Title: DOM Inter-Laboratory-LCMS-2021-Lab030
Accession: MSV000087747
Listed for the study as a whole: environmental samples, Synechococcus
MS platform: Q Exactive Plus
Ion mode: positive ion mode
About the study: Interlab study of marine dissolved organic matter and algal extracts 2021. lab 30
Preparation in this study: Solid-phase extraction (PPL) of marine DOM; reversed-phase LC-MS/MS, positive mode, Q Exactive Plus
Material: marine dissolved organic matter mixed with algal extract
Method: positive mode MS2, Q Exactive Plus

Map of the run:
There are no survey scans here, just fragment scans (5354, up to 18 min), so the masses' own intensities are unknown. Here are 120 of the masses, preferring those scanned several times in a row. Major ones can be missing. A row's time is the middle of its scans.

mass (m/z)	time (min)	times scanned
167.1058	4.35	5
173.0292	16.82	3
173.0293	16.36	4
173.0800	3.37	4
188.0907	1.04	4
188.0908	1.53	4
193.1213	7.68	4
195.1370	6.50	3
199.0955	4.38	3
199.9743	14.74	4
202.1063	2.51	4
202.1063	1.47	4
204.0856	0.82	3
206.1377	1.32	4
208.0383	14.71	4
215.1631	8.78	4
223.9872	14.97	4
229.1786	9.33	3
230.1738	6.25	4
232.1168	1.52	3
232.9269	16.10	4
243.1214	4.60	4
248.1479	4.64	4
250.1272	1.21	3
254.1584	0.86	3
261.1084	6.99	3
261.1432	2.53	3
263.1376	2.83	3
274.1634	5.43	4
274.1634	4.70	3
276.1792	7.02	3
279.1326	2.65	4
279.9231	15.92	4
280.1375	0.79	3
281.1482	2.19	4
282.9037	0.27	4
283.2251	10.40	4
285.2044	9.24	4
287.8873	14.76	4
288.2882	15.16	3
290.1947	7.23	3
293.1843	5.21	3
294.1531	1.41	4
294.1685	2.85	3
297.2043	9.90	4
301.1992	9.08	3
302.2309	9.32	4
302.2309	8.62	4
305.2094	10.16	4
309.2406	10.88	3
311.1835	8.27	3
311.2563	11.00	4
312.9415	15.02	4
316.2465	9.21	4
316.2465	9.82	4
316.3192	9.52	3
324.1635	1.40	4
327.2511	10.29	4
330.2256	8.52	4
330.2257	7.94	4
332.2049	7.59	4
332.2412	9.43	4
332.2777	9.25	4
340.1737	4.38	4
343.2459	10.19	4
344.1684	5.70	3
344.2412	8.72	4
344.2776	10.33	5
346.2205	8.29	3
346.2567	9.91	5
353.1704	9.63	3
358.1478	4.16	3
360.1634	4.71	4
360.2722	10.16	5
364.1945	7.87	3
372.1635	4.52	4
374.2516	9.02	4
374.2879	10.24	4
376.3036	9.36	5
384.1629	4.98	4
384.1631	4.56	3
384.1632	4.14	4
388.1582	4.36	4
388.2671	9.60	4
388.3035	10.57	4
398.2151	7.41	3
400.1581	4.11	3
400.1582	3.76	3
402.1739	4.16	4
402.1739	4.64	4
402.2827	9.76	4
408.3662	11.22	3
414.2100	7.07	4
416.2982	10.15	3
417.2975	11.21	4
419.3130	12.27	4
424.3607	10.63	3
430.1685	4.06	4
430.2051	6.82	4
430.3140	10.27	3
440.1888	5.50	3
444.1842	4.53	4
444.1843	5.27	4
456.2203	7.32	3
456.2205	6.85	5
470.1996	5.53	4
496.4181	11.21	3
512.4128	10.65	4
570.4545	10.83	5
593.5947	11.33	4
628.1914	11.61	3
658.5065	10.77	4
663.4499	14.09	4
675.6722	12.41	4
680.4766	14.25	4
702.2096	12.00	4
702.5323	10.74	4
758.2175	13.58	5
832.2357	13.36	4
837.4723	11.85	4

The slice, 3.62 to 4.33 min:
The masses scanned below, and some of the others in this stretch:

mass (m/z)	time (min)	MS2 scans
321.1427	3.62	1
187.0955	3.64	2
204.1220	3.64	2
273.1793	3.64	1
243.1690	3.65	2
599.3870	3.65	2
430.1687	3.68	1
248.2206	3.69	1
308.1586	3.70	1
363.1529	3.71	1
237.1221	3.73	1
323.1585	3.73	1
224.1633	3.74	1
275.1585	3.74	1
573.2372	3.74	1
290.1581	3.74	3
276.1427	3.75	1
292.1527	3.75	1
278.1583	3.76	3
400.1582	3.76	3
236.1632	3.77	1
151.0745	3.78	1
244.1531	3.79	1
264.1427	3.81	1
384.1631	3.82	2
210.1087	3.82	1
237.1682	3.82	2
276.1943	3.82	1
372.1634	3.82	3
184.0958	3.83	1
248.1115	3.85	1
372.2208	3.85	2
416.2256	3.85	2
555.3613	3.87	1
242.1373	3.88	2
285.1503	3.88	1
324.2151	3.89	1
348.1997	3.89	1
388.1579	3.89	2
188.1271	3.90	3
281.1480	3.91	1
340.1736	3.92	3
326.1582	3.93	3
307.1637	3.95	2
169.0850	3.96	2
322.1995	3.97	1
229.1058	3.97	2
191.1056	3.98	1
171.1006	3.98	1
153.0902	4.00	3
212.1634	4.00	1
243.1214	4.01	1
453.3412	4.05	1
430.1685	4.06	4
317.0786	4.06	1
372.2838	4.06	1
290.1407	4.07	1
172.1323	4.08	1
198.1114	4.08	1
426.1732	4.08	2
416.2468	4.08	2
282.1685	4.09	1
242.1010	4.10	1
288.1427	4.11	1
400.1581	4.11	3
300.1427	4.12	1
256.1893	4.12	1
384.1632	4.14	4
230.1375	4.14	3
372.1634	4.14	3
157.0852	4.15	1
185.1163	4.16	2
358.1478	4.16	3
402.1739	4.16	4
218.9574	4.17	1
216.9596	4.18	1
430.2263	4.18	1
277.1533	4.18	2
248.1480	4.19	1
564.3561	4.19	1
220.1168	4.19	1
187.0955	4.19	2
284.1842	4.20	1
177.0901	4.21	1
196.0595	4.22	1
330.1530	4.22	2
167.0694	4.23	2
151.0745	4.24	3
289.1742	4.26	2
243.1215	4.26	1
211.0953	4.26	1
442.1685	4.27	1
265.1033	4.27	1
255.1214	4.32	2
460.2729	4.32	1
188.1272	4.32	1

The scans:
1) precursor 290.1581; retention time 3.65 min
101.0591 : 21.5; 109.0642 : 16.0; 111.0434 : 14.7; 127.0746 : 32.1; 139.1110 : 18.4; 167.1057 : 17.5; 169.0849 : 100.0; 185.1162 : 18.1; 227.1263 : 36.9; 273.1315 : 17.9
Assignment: C13H24NO6+; most likely C13H20O6 as [M+NH4]+. No structure assigned.
Annotated peaks:
  273.1315: C13H21O6+ (NH3 lost)
  227.1263: C12H19O4+ (CH5NO2 lost)
  185.1162: C10H17O3+
  169.0849: C9H13O3+
  167.1057: C10H15O2+
  139.1110: C9H15O+
  127.0746: C7H11O2+
  111.0434: C6H7O2+
  109.0642: C7H9O+
  101.0591: C5H9O2+
Structure candidates for C13H20O6 [M+NH4]+, most likely first:
  6,8-dioxotridecanedioic acid, O=C(O)CCCCC(=O)CC(=O)CCCCC(=O)O: 0.05
  CCC1CC(=O)OC(C)CC(=O)OC(C)CC(=O)O1: 0.03
  CC(C)(CC(=O)CC(=O)CC(C)(C)C(=O)O)C(=O)O (in silico): 0.03
  something else: 0.89

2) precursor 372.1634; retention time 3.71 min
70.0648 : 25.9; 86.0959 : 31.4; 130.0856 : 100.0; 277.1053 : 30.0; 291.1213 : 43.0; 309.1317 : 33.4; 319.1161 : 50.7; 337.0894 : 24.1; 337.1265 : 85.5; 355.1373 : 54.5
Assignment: Ion formula C17H26NO8+; adduct and structure open.
Annotated peaks:
  355.1373: C17H23O8+ (NH3 lost)
  337.1265: C17H21O7+ (H2O + NH3 lost)
  319.1161: C17H19O6+ (2 H2O + NH3 lost)
  309.1317: C16H21O6+ (CH5NO2 lost)
  291.1213: C16H19O5+
  277.1053: C15H17O5+

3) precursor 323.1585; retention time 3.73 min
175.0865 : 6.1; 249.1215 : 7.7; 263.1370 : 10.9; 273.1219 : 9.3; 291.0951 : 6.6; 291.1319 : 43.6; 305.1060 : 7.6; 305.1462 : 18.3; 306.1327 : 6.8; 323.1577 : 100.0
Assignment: Ion formula C16H23N2O5+; adduct and structure open.
Annotated peaks:
  323.1577: C16H23N2O5+ (precursor)
  306.1327: C16H20NO5+ (NH3 lost)
  291.1319: C15H19N2O4+ (CH4O lost)
  273.1219: C15H17N2O3+
  263.1370: C14H19N2O3+ (C2H4O2 lost)
  249.1215: C13H17N2O3+ (C3H6O2 lost)
  175.0865: C10H11N2O+

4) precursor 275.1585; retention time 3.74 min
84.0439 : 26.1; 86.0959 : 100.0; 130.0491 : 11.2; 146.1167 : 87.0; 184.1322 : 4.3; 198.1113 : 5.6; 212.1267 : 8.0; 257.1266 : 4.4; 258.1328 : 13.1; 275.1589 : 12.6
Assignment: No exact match. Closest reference: gamma-Glutamylleucine, CC(C)CC(NC(=O)CCC(N)C(=O)O)C(=O)O ([M+H]+ 261.1445), shifted by +14.0157 (+CH2). Formula C12H22N2O5, [M+H]+. Probably one more CH2 (methylated form or homolog); the site is not known.
Annotated peaks:
  275.1589: C12H23N2O5+ (precursor)
  258.1328: C12H20NO5+ (NH3 lost)
  212.1267: C11H18NO3+ (CH5NO2 lost)
  198.1113: C10H16NO3+ (C2H7NO2 lost)
  184.1322: C10H18NO2+ (C2H5NO3 lost)
  146.1167: C7H16NO2+
  130.0491: C5H8NO3+
  86.0959: C5H12N+
  84.0439: C4H6NO+

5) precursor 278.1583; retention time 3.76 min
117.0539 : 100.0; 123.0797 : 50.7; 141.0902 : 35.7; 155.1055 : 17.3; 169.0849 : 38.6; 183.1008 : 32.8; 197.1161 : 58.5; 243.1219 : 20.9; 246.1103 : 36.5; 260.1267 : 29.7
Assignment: C12H24NO6+; most likely C12H20O6 as [M+NH4]+. No structure assigned.
Annotated peaks:
  243.1219: C12H19O5+ (H2O + NH3 lost)
  197.1161: C11H17O3+
  183.1008: C10H15O3+
  169.0849: C9H13O3+
  155.1055: C9H15O2+
  141.0902: C8H13O2+
  123.0797: C8H11O+
  117.0539: C5H9O3+

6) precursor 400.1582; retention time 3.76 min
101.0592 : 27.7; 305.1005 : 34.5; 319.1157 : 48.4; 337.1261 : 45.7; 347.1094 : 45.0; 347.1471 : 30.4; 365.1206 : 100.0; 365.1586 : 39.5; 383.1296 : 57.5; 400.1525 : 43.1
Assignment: C18H26NO9+; most likely C18H22O9 as [M+NH4]+. No structure assigned.
Annotated peaks:
  365.1206: C18H21O8+ (H2O + NH3 lost)
  337.1261: C17H21O7+ (CH5NO2 lost)
  319.1157: C17H19O6+
  305.1005: C16H17O6+
  101.0592: C5H9O2+

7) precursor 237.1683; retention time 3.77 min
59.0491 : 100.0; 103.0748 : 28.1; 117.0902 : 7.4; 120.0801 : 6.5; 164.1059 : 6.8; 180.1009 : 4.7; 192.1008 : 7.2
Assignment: C11H25O5+; most likely C11H24O5 as [M+H]+. No structure assigned. Class: Organooxygen compounds.
Annotated peaks:
  117.0902: C6H13O2+
  103.0748: C5H11O2+
  59.0491: C3H7O+

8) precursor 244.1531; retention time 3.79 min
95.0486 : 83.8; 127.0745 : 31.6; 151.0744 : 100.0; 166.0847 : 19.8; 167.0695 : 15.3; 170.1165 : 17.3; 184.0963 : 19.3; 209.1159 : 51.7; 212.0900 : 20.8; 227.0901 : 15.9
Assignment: C12H22NO4+; most likely C12H18O4 as [M+NH4]+. No structure assigned.
Annotated peaks:
  209.1159: C12H17O3+ (H2O + NH3 lost)
  184.0963: C9H14NO3+ (C3H8O lost)
  170.1165: C9H16NO2+ (C3H6O2 lost)
  167.0695: C9H11O3+
  166.0847: C9H12NO2+
  151.0744: C9H11O2+
  127.0745: C7H11O2+
  95.0486: C6H7O+

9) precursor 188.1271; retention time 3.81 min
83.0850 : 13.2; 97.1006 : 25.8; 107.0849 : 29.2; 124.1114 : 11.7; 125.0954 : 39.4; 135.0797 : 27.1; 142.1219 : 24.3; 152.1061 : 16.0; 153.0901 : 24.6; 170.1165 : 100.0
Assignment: C9H18NO3+; most likely C9H17NO3 as [M+H]+. No structure assigned. Class: Fatty Acyls.
Annotated peaks:
  170.1165: C9H16NO2+ (H2O lost)
  153.0901: C9H13O2+ (H2O + NH3 lost)
  152.1061: C9H14NO+ (2 H2O lost)
  142.1219: C8H16NO+ (CH2O2 lost)
  135.0797: C9H11O+ (2 H2O + NH3 lost)
  125.0954: C8H13O+ (CH5NO2 lost)
  124.1114: C8H14N+ (CH2O2 + H2O lost)
  107.0849: C8H11+
  97.1006: C7H13+ (C2H5NO3 lost)
  83.0850: C6H11+
Structure candidates for C9H17NO3 [M+H]+, most likely first:
  9-amino-9-oxononanoic acid, NC(=O)CCCCCCCC(=O)O: 0.33
  8-amino-7-oxononanoic acid, CC(N)C(=O)CCCCCC(=O)O: 0.07
  8-amino-2-methyl-8-oxooctanoic acid, CC(CCCCCC(N)=O)C(=O)O: 0.05
  something else: 0.55

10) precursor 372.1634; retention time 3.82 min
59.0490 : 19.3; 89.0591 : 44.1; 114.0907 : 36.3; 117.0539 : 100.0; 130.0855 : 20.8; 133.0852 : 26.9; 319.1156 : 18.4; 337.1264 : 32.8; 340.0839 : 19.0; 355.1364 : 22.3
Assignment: Tentative composition C17H26NO8+.
Annotated peaks:
  355.1364: C17H23O8+ (NH3 lost)
  337.1264: C17H21O7+ (H2O + NH3 lost)
  319.1156: C17H19O6+ (2 H2O + NH3 lost)
  133.0852: C6H13O3+
  117.0539: C5H9O3+
  89.0591: C4H9O2+
  59.0490: C3H7O+

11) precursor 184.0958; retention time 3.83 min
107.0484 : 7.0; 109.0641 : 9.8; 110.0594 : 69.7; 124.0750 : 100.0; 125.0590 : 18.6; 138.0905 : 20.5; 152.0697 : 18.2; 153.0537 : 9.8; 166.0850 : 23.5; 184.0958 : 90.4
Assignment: Ion formula C9H14NO3+; adduct and structure open.
Annotated peaks:
  184.0958: C9H14NO3+ (precursor)
  166.0850: C9H12NO2+ (H2O lost)
  153.0537: C8H9O3+ (CH5N lost)
  152.0697: C8H10NO2+ (CH4O lost)
  138.0905: C8H12NO+ (CH2O2 lost)
  125.0590: C7H9O2+ (C2H5NO lost)
  124.0750: C7H10NO+ (C2H4O2 lost)
  110.0594: C6H8NO+ (C3H6O2 lost)
  109.0641: C7H9O+ (C2H5NO2 lost)
  107.0484: C7H7O+ (C2H7NO2 lost)

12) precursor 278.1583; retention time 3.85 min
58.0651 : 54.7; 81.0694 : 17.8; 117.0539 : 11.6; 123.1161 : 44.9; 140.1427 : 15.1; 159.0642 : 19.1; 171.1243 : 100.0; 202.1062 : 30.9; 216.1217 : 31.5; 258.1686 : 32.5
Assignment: Ion formula C12H24NO6+; adduct and structure open.
Annotated peaks:
  216.1217: C10H18NO4+ (C2H6O2 lost)
  202.1062: C9H16NO4+ (C3H8O2 lost)
  159.0642: C7H11O4+
  123.1161: C9H15+
  117.0539: C5H9O3+
  81.0694: C6H9+

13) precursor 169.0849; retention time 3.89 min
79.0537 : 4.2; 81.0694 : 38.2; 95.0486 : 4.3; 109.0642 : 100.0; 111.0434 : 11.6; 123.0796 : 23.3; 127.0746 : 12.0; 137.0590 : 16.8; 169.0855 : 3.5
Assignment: Ion formula C9H13O3+; adduct and structure open.
Annotated peaks:
  169.0855: C9H13O3+ (precursor)
  137.0590: C8H9O2+ (CH4O lost)
  127.0746: C7H11O2+ (C2H2O lost)
  123.0796: C8H11O+ (CH2O2 lost)
  111.0434: C6H7O2+ (C3H6O lost)
  109.0642: C7H9O+ (C2H4O2 lost)
  95.0486: C6H7O+ (C3H6O2 lost)
  81.0694: C6H9+ (C3H4O3 lost)
  79.0537: C6H7+ (C3H6O3 lost)

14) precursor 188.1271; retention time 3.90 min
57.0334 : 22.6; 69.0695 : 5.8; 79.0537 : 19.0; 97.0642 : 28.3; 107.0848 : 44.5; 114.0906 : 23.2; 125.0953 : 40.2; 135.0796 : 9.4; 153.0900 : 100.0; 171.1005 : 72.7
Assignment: Ion formula C9H18NO3+; adduct and structure open.
Annotated peaks:
  171.1005: C9H15O3+ (NH3 lost)
  153.0900: C9H13O2+ (H2O + NH3 lost)
  135.0796: C9H11O+ (2 H2O + NH3 lost)
  125.0953: C8H13O+ (CH5NO2 lost)
  107.0848: C8H11+
  97.0642: C6H9O+ (C3H9NO2 lost)
  79.0537: C6H7+
  69.0695: C5H9+
  57.0334: C3H5O+

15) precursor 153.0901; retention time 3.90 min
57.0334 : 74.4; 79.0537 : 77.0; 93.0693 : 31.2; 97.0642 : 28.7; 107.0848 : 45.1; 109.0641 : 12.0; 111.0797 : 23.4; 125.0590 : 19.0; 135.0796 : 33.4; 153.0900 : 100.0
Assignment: Ion formula C9H13O2+; adduct and structure open.
Annotated peaks:
  153.0900: C9H13O2+ (precursor)
  135.0796: C9H11O+ (H2O lost)
  125.0590: C7H9O2+ (C2H4 lost)
  111.0797: C7H11O+ (C2H2O lost)
  109.0641: C7H9O+ (C2H4O lost)
  107.0848: C8H11+ (CH2O2 lost)
  97.0642: C6H9O+ (C3H4O lost)
  93.0693: C7H9+ (C2H4O2 lost)
  79.0537: C6H7+ (C3H6O2 lost)
  57.0334: C3H5O+ (C6H8O lost)

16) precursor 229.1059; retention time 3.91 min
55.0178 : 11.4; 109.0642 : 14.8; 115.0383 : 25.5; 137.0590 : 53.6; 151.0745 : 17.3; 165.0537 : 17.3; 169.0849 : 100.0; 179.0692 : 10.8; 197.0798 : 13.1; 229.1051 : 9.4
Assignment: C11H17O5+; most likely C11H16O5 as [M+H]+. No structure assigned.
Annotated peaks:
  229.1051: C11H17O5+ (precursor)
  197.0798: C10H13O4+ (CH4O lost)
  179.0692: C10H11O3+
  169.0849: C9H13O3+ (C2H4O2 lost)
  165.0537: C9H9O3+
  151.0745: C9H11O2+ (C2H6O3 lost)
  137.0590: C8H9O2+ (C3H8O3 lost)
  115.0383: C5H7O3+
  109.0642: C7H9O+
  55.0178: C3H3O+

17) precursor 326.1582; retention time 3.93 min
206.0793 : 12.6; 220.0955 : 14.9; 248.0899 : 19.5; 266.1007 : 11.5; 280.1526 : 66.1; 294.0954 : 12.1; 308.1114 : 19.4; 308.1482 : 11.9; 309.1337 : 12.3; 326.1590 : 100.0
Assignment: C16H24NO6+; most likely C16H23NO6 as [M+H]+. No structure assigned. Class: Carboxylic acids and derivatives.
Annotated peaks:
  326.1590: C16H24NO6+ (precursor)
  308.1482: C16H22NO5+ (H2O lost)
  280.1526: C15H22NO4+ (CH2O2 lost)
  266.1007: C13H16NO5+ (C3H8O lost)
  248.0899: C13H14NO4+
  220.0955: C12H14NO3+
  206.0793: C11H12NO3+

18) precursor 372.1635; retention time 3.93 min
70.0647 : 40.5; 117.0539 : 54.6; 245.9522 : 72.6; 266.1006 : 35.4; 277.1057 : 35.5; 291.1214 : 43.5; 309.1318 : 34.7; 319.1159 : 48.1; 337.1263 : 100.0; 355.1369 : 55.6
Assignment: Ion formula C17H26NO8+; adduct and structure open.
Annotated peaks:
  355.1369: C17H23O8+ (NH3 lost)
  337.1263: C17H21O7+ (H2O + NH3 lost)
  319.1159: C17H19O6+ (2 H2O + NH3 lost)
  309.1318: C16H21O6+ (CH5NO2 lost)
  291.1214: C16H19O5+
  277.1057: C15H17O5+
  266.1006: C13H16NO5+
  117.0539: C5H9O3+

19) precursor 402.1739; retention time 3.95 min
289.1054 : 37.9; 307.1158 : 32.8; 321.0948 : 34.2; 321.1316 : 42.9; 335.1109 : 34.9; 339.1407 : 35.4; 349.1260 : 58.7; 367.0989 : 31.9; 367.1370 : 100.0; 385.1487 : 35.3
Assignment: C18H28NO9+; most likely C18H24O9 as [M+NH4]+. No structure assigned.
Annotated peaks:
  367.1370: C18H23O8+ (H2O + NH3 lost)
  349.1260: C18H21O7+ (2 H2O + NH3 lost)
  335.1109: C17H19O7+
  321.1316: C17H21O6+
  321.0948: C16H17O7+
  307.1158: C16H19O6+
  289.1054: C16H17O5+

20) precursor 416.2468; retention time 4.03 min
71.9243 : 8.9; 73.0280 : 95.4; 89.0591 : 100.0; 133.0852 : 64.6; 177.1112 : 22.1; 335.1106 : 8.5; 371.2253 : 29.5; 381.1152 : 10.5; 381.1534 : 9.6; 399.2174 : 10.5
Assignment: C17H38NO10+; most likely C17H34O10 as [M+NH4]+. No structure assigned.
Annotated peaks:
  371.2253: C16H35O9+ (CH3NO lost)
  177.1112: C8H17O4+
  133.0852: C6H13O3+
  89.0591: C4H9O2+
  73.0280: C3H5O2+
Structure candidates for C17H34O10 [M+NH4]+, most likely first:
  O=C(O)CCOCCOCCOCCOCCOCCOCCOCCO: 0.07
  O=COCCOCCOCCOCCOCCOCCOCCOCCO (in silico): 0.06
  something else: 0.87

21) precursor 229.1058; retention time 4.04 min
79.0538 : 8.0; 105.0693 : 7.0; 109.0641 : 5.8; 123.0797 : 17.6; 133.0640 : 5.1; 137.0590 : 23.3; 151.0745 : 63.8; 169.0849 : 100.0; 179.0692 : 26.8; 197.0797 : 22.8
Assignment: C11H17O5+; most likely C11H16O5 as [M+H]+. No structure assigned.
Annotated peaks:
  197.0797: C10H13O4+ (CH4O lost)
  179.0692: C10H11O3+
  169.0849: C9H13O3+ (C2H4O2 lost)
  151.0745: C9H11O2+ (C2H6O3 lost)
  137.0590: C8H9O2+ (C3H8O3 lost)
  133.0640: C9H9O+
  123.0797: C8H11O+
  109.0641: C7H9O+
  105.0693: C8H9+
  79.0538: C6H7+

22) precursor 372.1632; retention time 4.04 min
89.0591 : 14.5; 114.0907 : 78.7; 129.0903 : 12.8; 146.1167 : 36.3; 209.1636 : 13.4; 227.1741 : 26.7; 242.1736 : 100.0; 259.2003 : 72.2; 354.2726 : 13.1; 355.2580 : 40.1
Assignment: Ion formula C17H26NO8+; adduct and structure open.
Annotated peaks:
  242.1736: C13H24NO3+
  129.0903: C7H13O2+
  89.0591: C4H9O2+

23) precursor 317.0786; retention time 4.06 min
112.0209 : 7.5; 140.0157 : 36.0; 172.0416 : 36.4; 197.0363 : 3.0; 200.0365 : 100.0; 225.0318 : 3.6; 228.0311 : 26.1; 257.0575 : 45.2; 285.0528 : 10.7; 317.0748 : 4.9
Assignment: C12H17N2O6S+; most likely C12H16N2O6S as [M+H]+. No structure assigned. Class: Carboxylic acids and derivatives.
Annotated peaks:
  317.0748: C12H17N2O6S+ (precursor)
  285.0528: C11H13N2O5S+ (CH4O lost)
  257.0575: C10H13N2O4S+ (C2H4O2 lost)
  228.0311: C9H10NO4S+ (C3H7NO2 lost)
  200.0365: C8H10NO3S+
  172.0416: C7H10NO2S+
  140.0157: C6H6NOS+
  112.0209: C5H6NS+
Structure candidates for C12H16N2O6S [M+H]+, most likely first:
  COC(=O)CNC(=O)C1CSC2(C(=O)OC)CCC(=O)N12 (in silico): 0.11
  something else: 0.89

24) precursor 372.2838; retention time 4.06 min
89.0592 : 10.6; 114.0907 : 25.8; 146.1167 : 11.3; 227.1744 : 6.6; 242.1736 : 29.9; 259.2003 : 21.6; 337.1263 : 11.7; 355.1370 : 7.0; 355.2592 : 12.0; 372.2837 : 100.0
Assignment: C19H38N3O4+; most likely C19H37N3O4 as [M+H]+. No structure assigned. Class: Fatty Acyls.
Annotated peaks:
  372.2837: C19H38N3O4+ (precursor)
  259.2003: C13H27N2O3+
  242.1736: C13H24NO3+
  227.1744: C12H23N2O2+
  146.1167: C7H16NO2+
  114.0907: C6H12NO+
Structure candidates for C19H37N3O4 [M+H]+, most likely first:
  COC(=O)CCCCCNC(=O)CCCCCNC(=O)CCCCCN (in silico): 0.17
  something else: 0.83

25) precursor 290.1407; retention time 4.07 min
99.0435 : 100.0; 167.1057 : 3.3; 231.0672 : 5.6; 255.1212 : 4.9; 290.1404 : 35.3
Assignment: Ion formula C13H24NO4S+; adduct and structure open.
Annotated peaks:
  290.1404: C13H24NO4S+ (precursor)
  231.0672: C10H15O4S+ (C3H9N lost)
  99.0435: C5H7O2+

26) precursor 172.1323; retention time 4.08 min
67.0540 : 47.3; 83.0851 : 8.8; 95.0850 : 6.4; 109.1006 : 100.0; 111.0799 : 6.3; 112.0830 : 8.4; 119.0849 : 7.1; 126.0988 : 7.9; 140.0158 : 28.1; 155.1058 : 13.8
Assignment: C9H18NO2+; most likely C9H14O2 as [M+NH4]+. No structure assigned.
Annotated peaks:
  155.1058: C9H15O2+ (NH3 lost)
  119.0849: C9H11+ (2 H2O + NH3 lost)
  111.0799: C7H11O+ (C2H7NO lost)
  109.1006: C8H13+ (CH5NO2 lost)
  95.0850: C7H11+ (C2H7NO2 lost)
  83.0851: C6H11+ (C3H7NO2 lost)
  67.0540: C5H7+

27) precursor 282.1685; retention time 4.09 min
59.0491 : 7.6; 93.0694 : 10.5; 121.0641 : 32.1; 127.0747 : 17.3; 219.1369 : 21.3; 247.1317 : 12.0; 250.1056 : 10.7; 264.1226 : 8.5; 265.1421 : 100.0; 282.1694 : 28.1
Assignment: Ion formula C15H24NO4+; adduct and structure open.
Annotated peaks:
  282.1694: C15H24NO4+ (precursor)
  265.1421: C15H21O4+ (NH3 lost)
  247.1317: C15H19O3+ (H2O + NH3 lost)
  219.1369: C14H19O2+ (CH5NO2 lost)
  127.0747: C7H11O2+
  121.0641: C8H9O+
  93.0694: C7H9+
  59.0491: C3H7O+

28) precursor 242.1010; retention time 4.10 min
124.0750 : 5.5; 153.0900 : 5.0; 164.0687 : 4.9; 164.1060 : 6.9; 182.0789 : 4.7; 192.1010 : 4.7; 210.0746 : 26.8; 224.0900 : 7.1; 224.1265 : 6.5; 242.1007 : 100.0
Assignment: Ion formula C11H16NO5+; adduct and structure open.
Annotated peaks:
  242.1007: C11H16NO5+ (precursor)
  224.0900: C11H14NO4+ (H2O lost)
  210.0746: C10H12NO4+ (CH4O lost)
  164.1060: C10H14NO+ (CH2O4 lost)
  164.0687: C9H10NO2+ (C2H6O3 lost)
  153.0900: C9H13O2+ (C2H3NO3 lost)
  124.0750: C7H10NO+

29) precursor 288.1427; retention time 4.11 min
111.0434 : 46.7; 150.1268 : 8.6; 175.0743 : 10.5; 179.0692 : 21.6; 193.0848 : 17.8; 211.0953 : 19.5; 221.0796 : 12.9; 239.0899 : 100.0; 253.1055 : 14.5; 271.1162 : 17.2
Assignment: C13H22NO6+; most likely C13H18O6 as [M+NH4]+. No structure assigned.
Annotated peaks:
  271.1162: C13H19O6+ (NH3 lost)
  253.1055: C13H17O5+ (H2O + NH3 lost)
  239.0899: C12H15O5+
  221.0796: C12H13O4+
  211.0953: C11H15O4+ (C2H7NO2 lost)
  193.0848: C11H13O3+
  179.0692: C10H11O3+
  175.0743: C11H11O2+
  150.1268: C10H16N+
  111.0434: C6H7O2+

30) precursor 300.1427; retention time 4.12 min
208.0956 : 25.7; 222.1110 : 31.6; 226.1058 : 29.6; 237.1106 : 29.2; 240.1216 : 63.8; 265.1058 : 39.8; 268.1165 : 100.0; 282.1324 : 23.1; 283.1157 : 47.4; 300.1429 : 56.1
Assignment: Ion formula C14H22NO6+; adduct and structure open.
Annotated peaks:
  300.1429: C14H22NO6+ (precursor)
  283.1157: C14H19O6+ (NH3 lost)
  282.1324: C14H20NO5+ (H2O lost)
  268.1165: C13H18NO5+ (CH4O lost)
  265.1058: C14H17O5+ (H2O + NH3 lost)
  240.1216: C12H18NO4+ (C2H4O2 lost)
  237.1106: C13H17O4+ (CH5NO2 lost)
  226.1058: C11H16NO4+ (C3H6O2 lost)
  222.1110: C12H16NO3+ (C2H6O3 lost)
  208.0956: C11H14NO3+ (C3H8O3 lost)

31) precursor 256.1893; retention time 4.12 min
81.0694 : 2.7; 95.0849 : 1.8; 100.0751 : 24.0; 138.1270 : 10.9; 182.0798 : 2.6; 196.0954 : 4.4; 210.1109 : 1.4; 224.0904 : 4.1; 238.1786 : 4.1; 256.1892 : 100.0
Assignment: Ion formula C14H26NO3+; adduct and structure open.
Annotated peaks:
  256.1892: C14H26NO3+ (precursor)
  238.1786: C14H24NO2+ (H2O lost)
  138.1270: C9H16N+
  100.0751: C5H10NO+
  95.0849: C7H11+
  81.0694: C6H9+

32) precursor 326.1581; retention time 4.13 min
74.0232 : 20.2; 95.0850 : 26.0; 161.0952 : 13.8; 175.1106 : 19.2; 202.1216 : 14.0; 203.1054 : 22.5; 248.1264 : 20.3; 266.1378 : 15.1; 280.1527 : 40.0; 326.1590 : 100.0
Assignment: C16H24NO6+; most likely C16H23NO6 as [M+H]+. No structure assigned. Class: Carboxylic acids and derivatives.
Annotated peaks:
  326.1590: C16H24NO6+ (precursor)
  280.1527: C15H22NO4+ (CH2O2 lost)
  266.1378: C14H20NO4+ (C2H4O2 lost)
  248.1264: C14H18NO3+ (C2H6O3 lost)
  203.1054: C13H15O2+
  202.1216: C13H16NO+
  175.1106: C12H15O+
  161.0952: C11H13O+
  95.0850: C7H11+
  74.0232: C2H4NO2+

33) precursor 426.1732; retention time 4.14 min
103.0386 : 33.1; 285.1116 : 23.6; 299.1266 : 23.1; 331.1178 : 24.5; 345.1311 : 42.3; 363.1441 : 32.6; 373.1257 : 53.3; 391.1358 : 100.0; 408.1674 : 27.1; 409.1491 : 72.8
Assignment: Ion formula C20H28NO9+; adduct and structure open.
Annotated peaks:
  391.1358: C20H23O8+ (H2O + NH3 lost)
  373.1257: C20H21O7+ (2 H2O + NH3 lost)
  345.1311: C19H21O6+
  299.1266: C18H19O4+
  103.0386: C4H7O3+

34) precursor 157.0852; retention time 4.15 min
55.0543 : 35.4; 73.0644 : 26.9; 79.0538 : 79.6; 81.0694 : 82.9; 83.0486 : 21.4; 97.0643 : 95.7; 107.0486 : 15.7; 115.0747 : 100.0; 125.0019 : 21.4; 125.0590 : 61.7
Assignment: Ion formula C8H13O3+; adduct and structure open.
Annotated peaks:
  125.0590: C7H9O2+ (CH4O lost)
  115.0747: C6H11O2+ (C2H2O lost)
  107.0486: C7H7O+
  97.0643: C6H9O+ (C2H4O2 lost)
  83.0486: C5H7O+ (C3H6O2 lost)
  81.0694: C6H9+ (C2H4O3 lost)
  79.0538: C6H7+ (C2H6O3 lost)
  73.0644: C4H9O+ (C4H4O2 lost)
  55.0543: C4H7+

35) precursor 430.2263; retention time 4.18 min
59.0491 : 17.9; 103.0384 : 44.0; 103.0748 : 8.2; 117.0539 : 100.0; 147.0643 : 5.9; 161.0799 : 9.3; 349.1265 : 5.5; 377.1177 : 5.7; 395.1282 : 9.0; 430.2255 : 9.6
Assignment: C17H36NO11+; most likely C17H32O11 as [M+NH4]+. No structure assigned. Class: Carboxylic acids and derivatives.
Annotated peaks:
  430.2255: C17H36NO11+ (precursor)
  161.0799: C7H13O4+
  147.0643: C6H11O4+
  117.0539: C5H9O3+
  103.0748: C5H11O2+
  103.0384: C4H7O3+
  59.0491: C3H7O+
Structure candidates for C17H32O11 [M+NH4]+, most likely first:
  COC(=O)COCCOCCOCCOCCOCCOCCOCC(=O)O: 0.44
  something else: 0.56

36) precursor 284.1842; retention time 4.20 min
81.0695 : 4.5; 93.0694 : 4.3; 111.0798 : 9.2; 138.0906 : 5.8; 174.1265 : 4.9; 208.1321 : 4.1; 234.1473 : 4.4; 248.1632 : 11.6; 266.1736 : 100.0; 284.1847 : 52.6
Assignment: Ion formula C15H26NO4+; adduct and structure open.
Annotated peaks:
  284.1847: C15H26NO4+ (precursor)
  266.1736: C15H24NO3+ (H2O lost)
  248.1632: C15H22NO2+ (2 H2O lost)
  234.1473: C14H20NO2+
  208.1321: C12H18NO2+ (C3H8O2 lost)
  174.1265: C12H16N+
  138.0906: C8H12NO+
  111.0798: C7H11O+
  93.0694: C7H9+
  81.0695: C6H9+

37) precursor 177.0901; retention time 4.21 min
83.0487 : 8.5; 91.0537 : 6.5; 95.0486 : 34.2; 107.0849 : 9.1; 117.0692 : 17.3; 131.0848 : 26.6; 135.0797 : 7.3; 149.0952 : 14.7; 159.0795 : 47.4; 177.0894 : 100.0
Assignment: Ion formula C11H13O2+; adduct and structure open.
Annotated peaks:
  177.0894: C11H13O2+ (precursor)
  159.0795: C11H11O+ (H2O lost)
  149.0952: C10H13O+ (CO lost)
  135.0797: C9H11O+ (C2H2O lost)
  131.0848: C10H11+ (CH2O2 lost)
  117.0692: C9H9+ (C2H4O2 lost)
  107.0849: C8H11+ (C3H2O2 lost)
  95.0486: C6H7O+ (C5H6O lost)
  91.0537: C7H7+ (C4H6O2 lost)
  83.0487: C5H7O+ (C6H6O lost)

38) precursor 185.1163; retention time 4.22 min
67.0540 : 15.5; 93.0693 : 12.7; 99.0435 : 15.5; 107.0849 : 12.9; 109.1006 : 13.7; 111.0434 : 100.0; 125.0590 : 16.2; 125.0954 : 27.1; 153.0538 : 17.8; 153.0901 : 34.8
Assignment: Ion formula C10H17O3+; adduct and structure open.
Annotated peaks:
  153.0901: C9H13O2+ (CH4O lost)
  125.0954: C8H13O+ (C2H4O2 lost)
  125.0590: C7H9O2+ (C3H8O lost)
  111.0434: C6H7O2+ (C4H10O lost)
  109.1006: C8H13+ (C2H4O3 lost)
  107.0849: C8H11+ (C2H6O3 lost)
  99.0435: C5H7O2+ (C5H10O lost)
  93.0693: C7H9+ (C3H8O3 lost)
  67.0540: C5H7+

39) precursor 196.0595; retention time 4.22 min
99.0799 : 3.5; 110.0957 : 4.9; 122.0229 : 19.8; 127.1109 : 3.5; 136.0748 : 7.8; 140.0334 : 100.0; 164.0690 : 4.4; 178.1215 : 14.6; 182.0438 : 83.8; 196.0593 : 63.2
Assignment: C9H10NO4+; most likely C9H9NO4 as [M+H]+. No structure assigned. Class: Pyridines and derivatives.
Annotated peaks:
  196.0593: C9H10NO4+ (precursor)
  182.0438: C8H8NO4+ (CH2 lost)
  140.0334: C6H6NO3+ (C3H4O lost)
  122.0229: C6H4NO2+ (C3H6O2 lost)
Structure candidates for C9H9NO4 [M+H]+, most likely first:
  COC(=O)c1cccc(C(=O)OC)n1: 0.37
  something else: 0.63

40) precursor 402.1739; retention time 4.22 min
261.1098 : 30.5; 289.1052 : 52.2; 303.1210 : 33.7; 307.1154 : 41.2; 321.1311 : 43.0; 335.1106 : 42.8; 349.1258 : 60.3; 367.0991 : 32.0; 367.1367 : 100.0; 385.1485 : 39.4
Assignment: C18H28NO9+; most likely C18H24O9 as [M+NH4]+. No structure assigned.
Annotated peaks:
  367.1367: C18H23O8+ (H2O + NH3 lost)
  349.1258: C18H21O7+ (2 H2O + NH3 lost)
  335.1106: C17H19O7+
  321.1311: C17H21O6+
  307.1154: C16H19O6+
  303.1210: C17H19O5+
  289.1052: C16H17O5+
  261.1098: C15H17O4+

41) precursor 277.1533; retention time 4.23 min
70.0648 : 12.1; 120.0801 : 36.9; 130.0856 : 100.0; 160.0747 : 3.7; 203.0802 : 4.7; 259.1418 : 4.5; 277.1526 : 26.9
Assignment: C15H21N2O3+; most likely C15H20N2O3 as [M+H]+. No structure assigned. Class: Carboxylic acids and derivatives.
Annotated peaks:
  277.1526: C15H21N2O3+ (precursor)
  259.1418: C15H19N2O2+ (H2O lost)
  203.0802: C11H11N2O2+ (C4H10O lost)
  130.0856: C6H12NO2+
  120.0801: C8H10N+
  70.0648: C4H8N+
Structure candidates for C15H20N2O3 [M+H]+, most likely first:
  COC(=O)C1CCCN1C(=O)C(N)Cc1ccccc1 (in silico): 0.14
  something else: 0.86

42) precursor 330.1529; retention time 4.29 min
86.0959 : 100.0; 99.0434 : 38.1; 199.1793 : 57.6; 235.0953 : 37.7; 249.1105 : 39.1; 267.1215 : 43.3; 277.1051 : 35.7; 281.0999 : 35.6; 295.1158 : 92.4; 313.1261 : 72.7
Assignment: Ion formula C15H24NO7+; adduct and structure open.
Annotated peaks:
  313.1261: C15H21O7+ (NH3 lost)
  295.1158: C15H19O6+ (H2O + NH3 lost)
  281.0999: C14H17O6+
  277.1051: C15H17O5+ (2 H2O + NH3 lost)
  267.1215: C14H19O5+ (CH5NO2 lost)
  249.1105: C14H17O4+
  235.0953: C13H15O4+
  99.0434: C5H7O2+

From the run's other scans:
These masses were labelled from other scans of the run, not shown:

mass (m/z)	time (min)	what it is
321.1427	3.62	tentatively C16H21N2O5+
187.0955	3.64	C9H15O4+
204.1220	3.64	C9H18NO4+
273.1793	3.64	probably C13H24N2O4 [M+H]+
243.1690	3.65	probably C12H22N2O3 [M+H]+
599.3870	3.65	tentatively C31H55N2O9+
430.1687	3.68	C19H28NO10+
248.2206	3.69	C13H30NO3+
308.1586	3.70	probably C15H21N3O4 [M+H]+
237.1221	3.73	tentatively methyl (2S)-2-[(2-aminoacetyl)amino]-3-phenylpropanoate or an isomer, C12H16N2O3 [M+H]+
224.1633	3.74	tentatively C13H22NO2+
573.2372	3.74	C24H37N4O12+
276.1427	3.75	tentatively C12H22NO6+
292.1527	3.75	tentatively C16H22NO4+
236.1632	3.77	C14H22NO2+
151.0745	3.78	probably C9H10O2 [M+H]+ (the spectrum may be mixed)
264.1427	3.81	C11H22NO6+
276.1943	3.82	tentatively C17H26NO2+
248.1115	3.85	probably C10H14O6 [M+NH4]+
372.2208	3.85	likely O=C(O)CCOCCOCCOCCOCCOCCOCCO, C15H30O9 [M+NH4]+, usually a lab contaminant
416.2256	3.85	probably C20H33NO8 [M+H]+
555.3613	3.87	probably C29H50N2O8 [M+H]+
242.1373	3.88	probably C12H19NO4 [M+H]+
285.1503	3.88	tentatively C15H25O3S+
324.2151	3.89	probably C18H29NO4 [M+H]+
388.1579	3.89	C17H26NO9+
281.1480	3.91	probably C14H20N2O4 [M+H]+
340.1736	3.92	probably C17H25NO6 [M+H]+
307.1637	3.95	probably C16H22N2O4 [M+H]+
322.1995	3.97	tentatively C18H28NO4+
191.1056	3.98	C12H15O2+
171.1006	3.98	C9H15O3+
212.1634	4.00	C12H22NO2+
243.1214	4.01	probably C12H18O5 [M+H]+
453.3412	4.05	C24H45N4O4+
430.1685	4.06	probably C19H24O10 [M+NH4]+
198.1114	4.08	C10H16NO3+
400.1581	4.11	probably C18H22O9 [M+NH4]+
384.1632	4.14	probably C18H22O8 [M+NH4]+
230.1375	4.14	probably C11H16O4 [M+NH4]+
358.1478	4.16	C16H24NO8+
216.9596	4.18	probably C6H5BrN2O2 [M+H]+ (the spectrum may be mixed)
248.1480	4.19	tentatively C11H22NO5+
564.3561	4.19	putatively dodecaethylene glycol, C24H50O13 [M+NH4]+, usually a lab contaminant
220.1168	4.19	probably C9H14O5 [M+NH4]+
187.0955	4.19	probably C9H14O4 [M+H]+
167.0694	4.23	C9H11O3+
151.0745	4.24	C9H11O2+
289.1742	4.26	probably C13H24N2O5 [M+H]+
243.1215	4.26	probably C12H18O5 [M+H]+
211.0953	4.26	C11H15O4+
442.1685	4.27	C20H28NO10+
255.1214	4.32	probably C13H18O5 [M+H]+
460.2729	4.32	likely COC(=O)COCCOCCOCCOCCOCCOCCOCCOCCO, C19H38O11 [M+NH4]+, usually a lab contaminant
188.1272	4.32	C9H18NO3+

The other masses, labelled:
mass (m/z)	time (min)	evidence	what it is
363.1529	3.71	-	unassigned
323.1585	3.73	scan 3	C16H23N2O5+
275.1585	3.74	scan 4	probably C12H22N2O5 [M+H]+
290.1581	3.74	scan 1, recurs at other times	probably C13H20O6 [M+NH4]+ (perhaps background, or a peak's tail)
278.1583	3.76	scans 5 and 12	probably C12H20O6 [M+NH4]+
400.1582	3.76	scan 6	probably C18H22O9 [M+NH4]+
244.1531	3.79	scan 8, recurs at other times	probably C12H18O4 [M+NH4]+ (perhaps background, or a peak's tail)
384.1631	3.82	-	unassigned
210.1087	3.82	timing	probably [M+Na]+ of the molecule that gives 188.1271 (C9H17NO3)
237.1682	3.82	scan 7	probably C11H24O5 [M+H]+
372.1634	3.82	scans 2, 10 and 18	C17H26NO8+
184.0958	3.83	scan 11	C9H14NO3+
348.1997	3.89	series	likely a PEG-type polymer or detergent, one of a series with steps of C2H4O
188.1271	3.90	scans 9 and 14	probably C9H17NO3 [M+H]+
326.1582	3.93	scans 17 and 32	probably C16H23NO6 [M+H]+
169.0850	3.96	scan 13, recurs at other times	C9H13O3+ (perhaps background, or a peak's tail)
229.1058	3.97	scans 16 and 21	probably C11H16O5 [M+H]+
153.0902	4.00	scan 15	C9H13O2+
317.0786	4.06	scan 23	probably C12H16N2O6S [M+H]+
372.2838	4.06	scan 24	probably C19H37N3O4 [M+H]+
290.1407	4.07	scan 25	C13H24NO4S+
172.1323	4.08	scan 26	probably C9H14O2 [M+NH4]+
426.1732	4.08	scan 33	C20H28NO9+
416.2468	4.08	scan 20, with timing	probably C17H34O10 [M+NH4]+, though it may just be [M+2Na-H]+ of the molecule that gives 372.2838 (C19H37N3O4)
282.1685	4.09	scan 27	C15H24NO4+
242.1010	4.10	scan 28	C11H16NO5+
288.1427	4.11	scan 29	probably C13H18O6 [M+NH4]+
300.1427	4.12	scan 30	C14H22NO6+
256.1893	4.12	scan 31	C14H26NO3+
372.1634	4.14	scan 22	C17H26NO8+
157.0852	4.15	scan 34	C8H13O3+
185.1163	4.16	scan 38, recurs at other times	C10H17O3+ (perhaps background, or a peak's tail)
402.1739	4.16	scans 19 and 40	probably C18H24O9 [M+NH4]+
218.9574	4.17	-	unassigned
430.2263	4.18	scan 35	probably C17H32O11 [M+NH4]+
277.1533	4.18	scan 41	probably C15H20N2O3 [M+H]+
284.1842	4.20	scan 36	C15H26NO4+
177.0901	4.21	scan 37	C11H13O2+
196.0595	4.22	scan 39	probably C9H9NO4 [M+H]+
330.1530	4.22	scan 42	C15H24NO7+
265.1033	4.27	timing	probably [M+Na]+ of the molecule that gives 243.1215 (C12H18O5)

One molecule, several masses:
- At 3.90 min, 2 masses probably come from one molecule, C9H17NO3: 188.1271 [M+H]+ and 210.1087 [M+Na]+.
- At 4.26 min, 2 masses probably come from one molecule, C12H18O5: 243.1215 [M+H]+ and 265.1033 [M+Na]+.